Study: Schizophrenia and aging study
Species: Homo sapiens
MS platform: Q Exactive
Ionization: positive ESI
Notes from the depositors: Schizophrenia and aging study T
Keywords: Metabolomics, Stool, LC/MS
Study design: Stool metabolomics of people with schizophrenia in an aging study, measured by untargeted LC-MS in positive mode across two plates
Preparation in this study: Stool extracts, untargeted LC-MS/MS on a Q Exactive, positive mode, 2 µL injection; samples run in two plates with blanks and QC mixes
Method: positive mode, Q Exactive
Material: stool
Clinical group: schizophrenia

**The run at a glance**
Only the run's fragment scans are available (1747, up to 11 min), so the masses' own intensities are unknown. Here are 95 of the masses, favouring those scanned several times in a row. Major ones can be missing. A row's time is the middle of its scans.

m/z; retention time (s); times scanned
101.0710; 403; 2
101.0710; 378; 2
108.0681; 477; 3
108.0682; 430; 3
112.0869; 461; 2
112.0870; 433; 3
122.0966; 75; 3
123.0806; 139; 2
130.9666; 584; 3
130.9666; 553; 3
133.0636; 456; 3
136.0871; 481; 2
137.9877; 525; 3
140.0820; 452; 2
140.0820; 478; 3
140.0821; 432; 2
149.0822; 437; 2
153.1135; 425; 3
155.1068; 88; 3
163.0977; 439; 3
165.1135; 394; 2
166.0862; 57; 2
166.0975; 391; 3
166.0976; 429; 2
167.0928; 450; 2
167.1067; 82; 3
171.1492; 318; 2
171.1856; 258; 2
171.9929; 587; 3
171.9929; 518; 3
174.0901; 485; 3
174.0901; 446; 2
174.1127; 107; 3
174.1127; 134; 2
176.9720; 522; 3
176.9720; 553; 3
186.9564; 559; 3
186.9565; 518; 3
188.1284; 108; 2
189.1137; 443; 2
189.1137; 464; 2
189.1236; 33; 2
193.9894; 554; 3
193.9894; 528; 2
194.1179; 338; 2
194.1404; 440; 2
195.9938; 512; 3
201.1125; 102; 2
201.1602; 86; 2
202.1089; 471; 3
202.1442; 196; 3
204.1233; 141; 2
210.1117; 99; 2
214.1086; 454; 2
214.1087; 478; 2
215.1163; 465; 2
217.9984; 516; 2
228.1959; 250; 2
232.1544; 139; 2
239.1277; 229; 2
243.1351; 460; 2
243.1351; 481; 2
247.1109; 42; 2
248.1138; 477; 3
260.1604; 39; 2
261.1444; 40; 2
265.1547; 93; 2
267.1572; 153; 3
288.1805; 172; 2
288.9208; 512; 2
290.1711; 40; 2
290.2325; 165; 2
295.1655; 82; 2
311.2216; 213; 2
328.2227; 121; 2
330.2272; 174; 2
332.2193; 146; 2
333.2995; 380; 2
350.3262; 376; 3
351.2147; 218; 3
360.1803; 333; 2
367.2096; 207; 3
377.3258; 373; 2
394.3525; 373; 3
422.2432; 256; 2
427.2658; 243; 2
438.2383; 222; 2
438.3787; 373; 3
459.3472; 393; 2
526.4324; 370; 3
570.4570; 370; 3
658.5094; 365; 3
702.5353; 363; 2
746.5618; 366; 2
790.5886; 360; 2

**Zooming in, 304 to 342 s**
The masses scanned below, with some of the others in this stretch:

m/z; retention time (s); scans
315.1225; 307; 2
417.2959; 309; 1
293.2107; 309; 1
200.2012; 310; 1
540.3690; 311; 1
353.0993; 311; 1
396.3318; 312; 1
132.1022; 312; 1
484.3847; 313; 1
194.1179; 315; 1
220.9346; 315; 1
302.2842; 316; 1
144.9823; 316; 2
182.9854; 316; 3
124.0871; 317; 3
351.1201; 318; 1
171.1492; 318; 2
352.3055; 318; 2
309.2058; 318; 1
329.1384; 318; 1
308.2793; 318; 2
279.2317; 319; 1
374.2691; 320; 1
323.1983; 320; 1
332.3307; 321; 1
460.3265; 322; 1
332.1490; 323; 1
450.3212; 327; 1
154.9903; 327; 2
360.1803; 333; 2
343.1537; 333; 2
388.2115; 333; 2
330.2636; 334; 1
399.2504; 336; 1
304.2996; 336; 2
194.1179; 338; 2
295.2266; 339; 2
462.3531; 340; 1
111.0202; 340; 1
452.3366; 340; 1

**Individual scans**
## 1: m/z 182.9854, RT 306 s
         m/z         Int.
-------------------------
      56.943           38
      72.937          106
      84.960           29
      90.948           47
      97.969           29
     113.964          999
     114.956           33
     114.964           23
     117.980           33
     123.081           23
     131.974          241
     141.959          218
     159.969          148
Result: Reads as inorganic or metal-containing ion. Estimated probability 0.80.

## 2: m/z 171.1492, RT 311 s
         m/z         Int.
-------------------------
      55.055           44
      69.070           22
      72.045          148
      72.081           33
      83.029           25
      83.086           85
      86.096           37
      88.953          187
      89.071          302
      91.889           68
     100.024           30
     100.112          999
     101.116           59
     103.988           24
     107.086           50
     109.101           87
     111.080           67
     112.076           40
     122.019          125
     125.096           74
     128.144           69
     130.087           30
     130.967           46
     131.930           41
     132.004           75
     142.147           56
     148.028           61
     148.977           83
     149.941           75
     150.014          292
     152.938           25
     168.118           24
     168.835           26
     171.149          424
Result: Likely formula C9H18N2O ([M+H]+, ion C9H19N2O+). Estimated probability 0.84.
Annotated peaks:
  55.055 C4H7+
  72.045 C3H6NO+ loss of C6H13N
  83.086 C6H11+ loss of C3H8N2O
  89.071 C3H9N2O+ loss of C6H10
  100.112 C6H14N+ loss of C3H5NO
  107.086 C8H11+
  109.101 C8H13+ loss of CH6N2O
  111.080 C7H11O+ loss of C2H8N2
  112.076 C6H10NO+ loss of C3H9N
  125.096 C8H13O+ loss of CH6N2
  128.144 C8H18N+ loss of HNCO
  171.149 C9H19N2O+ (precursor)

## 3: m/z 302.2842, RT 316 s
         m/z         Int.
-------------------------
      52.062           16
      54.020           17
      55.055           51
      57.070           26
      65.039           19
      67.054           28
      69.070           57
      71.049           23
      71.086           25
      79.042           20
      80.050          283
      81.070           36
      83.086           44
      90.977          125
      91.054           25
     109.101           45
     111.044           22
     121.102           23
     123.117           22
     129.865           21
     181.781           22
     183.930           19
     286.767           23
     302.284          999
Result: The ion is C21H36N+. Estimated probability 1.00.
Annotated peaks:
  55.055 C4H7+
  57.070 C4H9+
  65.039 C5H5+
  67.054 C5H7+
  69.070 C5H9+
  71.086 C5H11+
  80.050 C5H6N+
  81.070 C6H9+
  83.086 C6H11+
  91.054 C7H7+
  109.101 C8H13+
  121.102 C9H13+
  123.117 C9H15+
  302.284 C21H36N+ (precursor)

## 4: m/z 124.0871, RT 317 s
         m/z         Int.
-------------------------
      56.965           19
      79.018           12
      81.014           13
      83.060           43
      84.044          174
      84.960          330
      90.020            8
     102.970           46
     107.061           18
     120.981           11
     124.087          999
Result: Tentative composition C6H10N3+. This spectrum alone may not be enough to confirm it.

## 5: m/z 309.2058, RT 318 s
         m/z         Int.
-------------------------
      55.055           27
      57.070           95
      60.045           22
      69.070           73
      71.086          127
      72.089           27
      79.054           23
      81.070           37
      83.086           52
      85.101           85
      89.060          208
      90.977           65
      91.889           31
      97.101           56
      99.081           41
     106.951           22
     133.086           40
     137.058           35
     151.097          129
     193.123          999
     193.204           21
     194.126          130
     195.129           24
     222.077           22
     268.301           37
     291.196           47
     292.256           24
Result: The ion is C18H29O4+. Estimated probability 0.99.
Annotated peaks:
  57.070 C4H9+
  69.070 C5H9+
  71.086 C5H11+
  83.086 C6H11+
  85.101 C6H13+
  97.101 C7H13+
  99.081 C6H11O+
  151.097 C6H15O4+
  193.123 C12H17O2+
  291.196 C18H27O3+ loss of H2O

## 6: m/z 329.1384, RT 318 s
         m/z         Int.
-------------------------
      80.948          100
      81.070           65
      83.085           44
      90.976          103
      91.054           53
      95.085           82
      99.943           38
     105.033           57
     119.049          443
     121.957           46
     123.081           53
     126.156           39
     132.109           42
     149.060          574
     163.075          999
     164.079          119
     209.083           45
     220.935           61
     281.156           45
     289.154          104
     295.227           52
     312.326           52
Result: Tentatively 2-(2-benzoyloxyethoxy)ethyl 4-methylbenzoate, Cc1ccc(C(=O)OCCOCCOC(=O)c2ccccc2)cc1 (C19H20O5, [M+H]+). Estimated probability 0.58. Class: Benzene and substituted derivatives.
Annotated peaks:
  81.070 C6H9+
  83.085 C6H11+
  91.054 C7H7+
  95.085 C7H11+
  105.033 C7H5O+
  119.049 C8H7O+
  123.081 C8H11O+
  149.060 C9H9O2+
  163.075 C10H11O2+
Possible structures for C19H20O5 [M+H]+ (probability):
  2-(2-benzoyloxyethoxy)ethyl 4-methylbenzoate, Cc1ccc(C(=O)OCCOCCOC(=O)c2ccccc2)cc1 0.58
  none of these 0.42

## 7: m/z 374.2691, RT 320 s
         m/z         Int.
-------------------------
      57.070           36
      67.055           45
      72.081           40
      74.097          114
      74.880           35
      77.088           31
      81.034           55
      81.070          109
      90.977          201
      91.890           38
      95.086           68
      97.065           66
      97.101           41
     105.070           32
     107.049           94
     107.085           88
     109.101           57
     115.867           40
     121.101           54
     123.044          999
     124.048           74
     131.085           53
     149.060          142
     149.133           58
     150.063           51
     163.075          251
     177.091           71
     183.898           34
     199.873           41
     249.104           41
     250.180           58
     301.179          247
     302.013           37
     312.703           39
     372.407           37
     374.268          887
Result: Likely formula C23H35NO3 ([M+H]+, ion C23H36NO3+). Estimated probability 0.94. Class: Phenols.
Annotated peaks:
  67.055 C5H7+
  72.081 C4H10N+
  74.097 C4H12N+
  81.034 C5H5O+
  81.070 C6H9+
  95.086 C7H11+
  97.065 C6H9O+
  97.101 C7H13+
  107.049 C7H7O+
  107.085 C8H11+
  109.101 C8H13+
  121.101 C9H13+
  123.044 C7H7O2+
  131.085 C10H11+
  149.060 C9H9O2+
  149.133 C11H17+
  163.075 C10H11O2+
  177.091 C11H13O2+
  250.180 C15H24NO2+
  301.179 C19H25O3+ loss of C4H11N
  374.268 C23H36NO3+ (precursor)
Possible structures for C23H35NO3 [M+H]+ (probability):
  CC(C)CNC(=O)C=CC=CCCCCCCCCc1ccc(O)c(O)c1 (in silico) 0.20
  none of these 0.80

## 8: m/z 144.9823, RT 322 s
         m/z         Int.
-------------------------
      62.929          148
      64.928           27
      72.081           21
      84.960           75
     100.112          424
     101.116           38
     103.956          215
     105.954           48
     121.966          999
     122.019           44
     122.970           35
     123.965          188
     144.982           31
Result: Reads as inorganic or metal-containing ion. Estimated probability 0.80.

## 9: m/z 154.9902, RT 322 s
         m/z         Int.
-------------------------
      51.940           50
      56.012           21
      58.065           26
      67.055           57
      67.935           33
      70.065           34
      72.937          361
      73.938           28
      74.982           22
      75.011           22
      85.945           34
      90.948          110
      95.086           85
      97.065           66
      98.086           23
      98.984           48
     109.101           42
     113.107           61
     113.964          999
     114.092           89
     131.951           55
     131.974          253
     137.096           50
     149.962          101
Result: Likely iron adduct ion: FeC4H7N2O+. Estimated probability 0.96.

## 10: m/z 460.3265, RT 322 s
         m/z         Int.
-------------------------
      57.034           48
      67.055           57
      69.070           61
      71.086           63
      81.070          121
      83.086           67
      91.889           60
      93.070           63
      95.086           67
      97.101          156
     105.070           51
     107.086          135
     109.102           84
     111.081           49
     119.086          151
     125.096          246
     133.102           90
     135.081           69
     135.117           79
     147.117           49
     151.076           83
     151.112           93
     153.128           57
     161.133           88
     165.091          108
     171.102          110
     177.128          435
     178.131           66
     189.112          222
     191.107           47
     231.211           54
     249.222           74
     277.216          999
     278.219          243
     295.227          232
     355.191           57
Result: By mass alone: 171.102 C9H15O3+, 165.091 C10H13O2+, 161.133 C12H17+, 153.128 C10H17O+, 151.112 C10H15O+, 151.076 C9H11O2+, 135.117 C10H15+, 135.081 C9H11O+, 133.102 C10H13+, 125.096 C8H13O+, 119.086 C9H11+, 109.102 C8H13+, 107.086 C8H11+, 105.070 C8H9+, 97.101 C7H13+, 95.086 C7H11+, 93.070 C7H9+, 83.086 C6H11+, 81.070 C6H9+, 71.086 C5H11+, 69.070 C5H9+, 67.055 C5H7+. No confident formula. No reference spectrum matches.

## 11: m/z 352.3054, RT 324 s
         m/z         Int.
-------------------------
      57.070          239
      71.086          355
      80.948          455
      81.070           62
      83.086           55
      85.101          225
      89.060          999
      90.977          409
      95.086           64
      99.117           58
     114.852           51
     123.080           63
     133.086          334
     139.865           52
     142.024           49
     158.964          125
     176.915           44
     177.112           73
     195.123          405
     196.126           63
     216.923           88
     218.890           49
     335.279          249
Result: [M+NH4]+ of C18H38O5; a weak lead is 2-[2-[2-(2-decoxyethoxy)ethoxy]ethoxy]ethanol, CCCCCCCCCCOCCOCCOCCOCCO or something close to it. Estimated probability 0.60. Class: Organooxygen compounds.
Annotated peaks:
  57.070 C4H9+
  71.086 C5H11+
  81.070 C6H9+
  83.086 C6H11+
  85.101 C6H13+
  95.086 C7H11+
  99.117 C7H15+
  123.080 C8H11O+
  195.123 C8H19O5+
  335.279 C18H39O5+ loss of NH3

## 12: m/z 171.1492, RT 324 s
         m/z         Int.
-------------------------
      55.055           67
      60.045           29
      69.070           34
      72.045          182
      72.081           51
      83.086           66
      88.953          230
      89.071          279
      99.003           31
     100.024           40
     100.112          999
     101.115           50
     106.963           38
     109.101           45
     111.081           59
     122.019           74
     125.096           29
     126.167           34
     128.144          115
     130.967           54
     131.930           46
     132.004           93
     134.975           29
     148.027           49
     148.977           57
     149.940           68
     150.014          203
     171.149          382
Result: Likely formula C9H18N2O ([M+H]+, ion C9H19N2O+). Estimated probability 0.84.
Annotated peaks:
  55.055 C4H7+
  72.045 C3H6NO+ loss of C6H13N
  72.081 C4H10N+ loss of C5H9NO
  83.086 C6H11+ loss of C3H8N2O
  89.071 C3H9N2O+ loss of C6H10
  100.112 C6H14N+ loss of C3H5NO
  109.101 C8H13+ loss of CH6N2O
  111.081 C7H11O+ loss of C2H8N2
  128.144 C8H18N+ loss of HNCO
  171.149 C9H19N2O+ (precursor)

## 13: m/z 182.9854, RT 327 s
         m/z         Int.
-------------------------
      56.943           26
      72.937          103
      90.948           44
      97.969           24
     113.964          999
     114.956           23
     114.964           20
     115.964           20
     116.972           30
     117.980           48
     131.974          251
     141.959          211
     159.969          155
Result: Reads as inorganic or metal-containing ion. Estimated probability 0.80.

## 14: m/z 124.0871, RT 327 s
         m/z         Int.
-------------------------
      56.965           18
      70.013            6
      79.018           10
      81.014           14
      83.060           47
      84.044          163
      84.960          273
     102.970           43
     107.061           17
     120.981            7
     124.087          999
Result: Tentative composition C6H10N3+. This spectrum alone may not be enough to confirm it.

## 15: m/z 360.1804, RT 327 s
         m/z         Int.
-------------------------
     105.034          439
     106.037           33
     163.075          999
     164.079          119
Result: Tentatively Di(propylene glycol) dibenzoate, CC(COCC(C)OC(=O)c1ccccc1)OC(=O)c1ccccc1 (C20H22O5, [M+NH4]+). Estimated probability 0.63. Class: Benzene and substituted derivatives.
Annotated peaks:
  105.034 C7H5O+
  163.075 C10H11O2+
Possible structures for C20H22O5 [M+NH4]+ (probability):
  Di(propylene glycol) dibenzoate, CC(COCC(C)OC(=O)c1ccccc1)OC(=O)c1ccccc1 0.63
  2-(2-benzoyloxypropoxy)propyl benzoate, CC(COC(=O)c1ccccc1)OCC(C)OC(=O)c1ccccc1 0.14
  2-(1-benzoyloxypropan-2-yloxy)propyl benzoate, CC(COC(=O)c1ccccc1)OC(C)COC(=O)c1ccccc1 0.06
  3-(3-benzoyloxypropoxy)propyl benzoate, O=C(OCCCOCCCOC(=O)c1ccccc1)c1ccccc1 0.04
  none of these 0.13

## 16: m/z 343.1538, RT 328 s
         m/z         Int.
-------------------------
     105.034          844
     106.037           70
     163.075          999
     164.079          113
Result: Elutes with scan 15, and together they fit one molecule, C20H22O5, as [M+NH4]+ there and [M+H]+ here. Tentatively Di(propylene glycol) dibenzoate, CC(COCC(C)OC(=O)c1ccccc1)OC(=O)c1ccccc1 (C20H22O5, [M+H]+). Estimated probability 0.61. Class: Benzene and substituted derivatives.
Annotated peaks:
  105.034 C7H5O+
  163.075 C10H11O2+
Possible structures for C20H22O5 [M+H]+ (probability):
  Di(propylene glycol) dibenzoate, CC(COCC(C)OC(=O)c1ccccc1)OC(=O)c1ccccc1 0.61
  2-(2-benzoyloxypropoxy)propyl benzoate, CC(COC(=O)c1ccccc1)OCC(C)OC(=O)c1ccccc1 0.11
  3-(3-benzoyloxypropoxy)propyl benzoate, O=C(OCCCOCCCOC(=O)c1ccccc1)c1ccccc1 0.10
  2-(1-benzoyloxypropan-2-yloxy)propyl benzoate, CC(COC(=O)c1ccccc1)OC(C)COC(=O)c1ccccc1 0.09
  none of these 0.09

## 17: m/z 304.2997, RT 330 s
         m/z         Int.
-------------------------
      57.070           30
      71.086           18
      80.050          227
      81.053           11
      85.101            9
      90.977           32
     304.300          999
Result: Cetylpyridinium, CCCCCCCCCCCCCCCC[n+]1ccccc1 or a close isomer (C21H38N, [M]+). Estimated probability 0.93. Class: Pyridines and derivatives.
Annotated peaks:
  57.070 C4H9+
  71.086 C5H11+
  80.050 C5H6N+
  304.300 C21H38N+ (precursor)

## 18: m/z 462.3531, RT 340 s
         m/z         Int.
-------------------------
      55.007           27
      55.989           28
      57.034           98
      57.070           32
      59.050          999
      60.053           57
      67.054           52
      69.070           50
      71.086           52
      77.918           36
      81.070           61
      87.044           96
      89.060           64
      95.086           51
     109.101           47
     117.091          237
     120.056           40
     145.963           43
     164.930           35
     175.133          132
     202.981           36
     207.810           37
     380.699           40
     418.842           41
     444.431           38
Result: By mass alone: 117.091 C6H13O2+, 95.086 C7H11+, 89.060 C4H9O2+, 87.044 C4H7O2+, 81.070 C6H9+, 71.086 C5H11+, 67.054 C5H7+, 59.050 C3H7O+, 57.034 C3H5O+. No confident formula. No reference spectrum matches.

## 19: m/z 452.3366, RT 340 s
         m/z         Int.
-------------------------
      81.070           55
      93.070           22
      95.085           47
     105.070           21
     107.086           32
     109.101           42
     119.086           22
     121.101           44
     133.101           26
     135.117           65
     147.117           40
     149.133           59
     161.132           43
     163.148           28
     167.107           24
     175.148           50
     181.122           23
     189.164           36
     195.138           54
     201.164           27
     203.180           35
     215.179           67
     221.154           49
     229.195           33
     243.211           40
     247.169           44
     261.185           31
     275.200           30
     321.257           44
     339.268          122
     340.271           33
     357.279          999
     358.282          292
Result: The ion is C26H46NO5+. Estimated probability 0.98. Class: Steroids and steroid derivatives.
Annotated peaks:
  81.070 C6H9+
  95.085 C7H11+
  109.101 C8H13+
  121.101 C9H13+
  135.117 C10H15+
  147.117 C11H15+
  149.133 C11H17+
  161.132 C12H17+
  175.148 C13H19+
  195.138 C12H19O2+
  215.179 C16H23+
  221.154 C14H21O2+
  243.211 C18H27+
  247.169 C16H23O2+
  321.257 C24H33+
  339.268 C24H35O+
  357.279 C24H37O2+

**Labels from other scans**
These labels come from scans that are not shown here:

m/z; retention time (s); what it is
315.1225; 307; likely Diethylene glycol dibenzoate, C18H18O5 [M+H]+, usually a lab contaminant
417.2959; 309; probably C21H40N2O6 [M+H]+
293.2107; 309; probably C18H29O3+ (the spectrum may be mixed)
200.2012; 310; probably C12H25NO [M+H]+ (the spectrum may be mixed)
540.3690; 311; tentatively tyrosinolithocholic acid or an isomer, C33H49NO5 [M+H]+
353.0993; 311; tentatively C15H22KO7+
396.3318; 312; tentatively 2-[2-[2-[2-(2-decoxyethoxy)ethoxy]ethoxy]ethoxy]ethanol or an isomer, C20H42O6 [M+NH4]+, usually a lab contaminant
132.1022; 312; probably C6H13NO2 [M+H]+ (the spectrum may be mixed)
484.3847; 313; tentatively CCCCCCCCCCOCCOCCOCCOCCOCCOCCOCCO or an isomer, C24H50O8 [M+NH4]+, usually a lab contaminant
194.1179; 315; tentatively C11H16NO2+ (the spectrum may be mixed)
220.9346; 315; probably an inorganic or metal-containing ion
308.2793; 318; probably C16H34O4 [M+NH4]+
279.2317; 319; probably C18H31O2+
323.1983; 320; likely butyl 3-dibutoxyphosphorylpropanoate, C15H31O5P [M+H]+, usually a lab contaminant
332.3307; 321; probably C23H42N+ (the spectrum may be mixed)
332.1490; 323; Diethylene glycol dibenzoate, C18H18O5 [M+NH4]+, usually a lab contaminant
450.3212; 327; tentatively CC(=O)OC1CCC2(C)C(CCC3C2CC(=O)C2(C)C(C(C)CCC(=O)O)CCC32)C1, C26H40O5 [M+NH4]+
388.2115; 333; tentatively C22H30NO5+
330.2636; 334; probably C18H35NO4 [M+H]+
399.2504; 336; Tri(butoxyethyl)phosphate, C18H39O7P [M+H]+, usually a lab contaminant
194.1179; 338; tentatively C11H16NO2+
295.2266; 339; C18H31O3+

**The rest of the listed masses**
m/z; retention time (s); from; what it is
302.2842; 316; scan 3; C21H36N+
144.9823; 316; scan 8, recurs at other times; probably an inorganic or metal-containing ion (perhaps background, or a peak's tail)
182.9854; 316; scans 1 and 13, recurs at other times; probably an inorganic or metal-containing ion (perhaps background, or a peak's tail)
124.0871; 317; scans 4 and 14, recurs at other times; tentatively C6H10N3+ (perhaps background, or a peak's tail)
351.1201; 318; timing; probably [M+Na]+ of the molecule that gives 329.1384 (tentatively 2-(2-benzoyloxyethoxy)ethyl 4-methylbenzoate), usually a lab contaminant
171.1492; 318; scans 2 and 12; probably C9H18N2O [M+H]+
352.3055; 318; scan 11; tentatively 2-[2-[2-(2-decoxyethoxy)ethoxy]ethoxy]ethanol or an isomer, C18H38O5 [M+NH4]+, usually a lab contaminant
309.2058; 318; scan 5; C18H29O4+
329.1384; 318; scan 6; tentatively 2-(2-benzoyloxyethoxy)ethyl 4-methylbenzoate, C19H20O5 [M+H]+, usually a lab contaminant
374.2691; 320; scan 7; probably C23H35NO3 [M+H]+
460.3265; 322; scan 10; not assigned
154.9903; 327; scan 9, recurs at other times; probably an iron adduct ion (perhaps background, or a peak's tail)
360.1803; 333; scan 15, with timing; probably [M+NH4]+ of the molecule that gives 343.1537 (tentatively Di(propylene glycol) dibenzoate), usually a lab contaminant
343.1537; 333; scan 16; tentatively Di(propylene glycol) dibenzoate, C20H22O5 [M+H]+, usually a lab contaminant
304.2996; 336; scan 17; Cetylpyridinium or an isomer, C21H38N [M]+, usually a lab contaminant
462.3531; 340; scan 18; not assigned
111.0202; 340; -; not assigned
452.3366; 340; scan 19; C26H46NO5+

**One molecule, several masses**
- At 318 s, 2 masses probably come from one molecule, tentatively 2-(2-benzoyloxyethoxy)ethyl 4-methylbenzoate (C19H20O5), usually a lab contaminant: 329.1384 [M+H]+ and 351.1201 [M+Na]+.
- At 333 s, 2 masses probably come from one molecule, tentatively Di(propylene glycol) dibenzoate (C20H22O5), usually a lab contaminant: 343.1537 [M+H]+ and 360.1803 [M+NH4]+.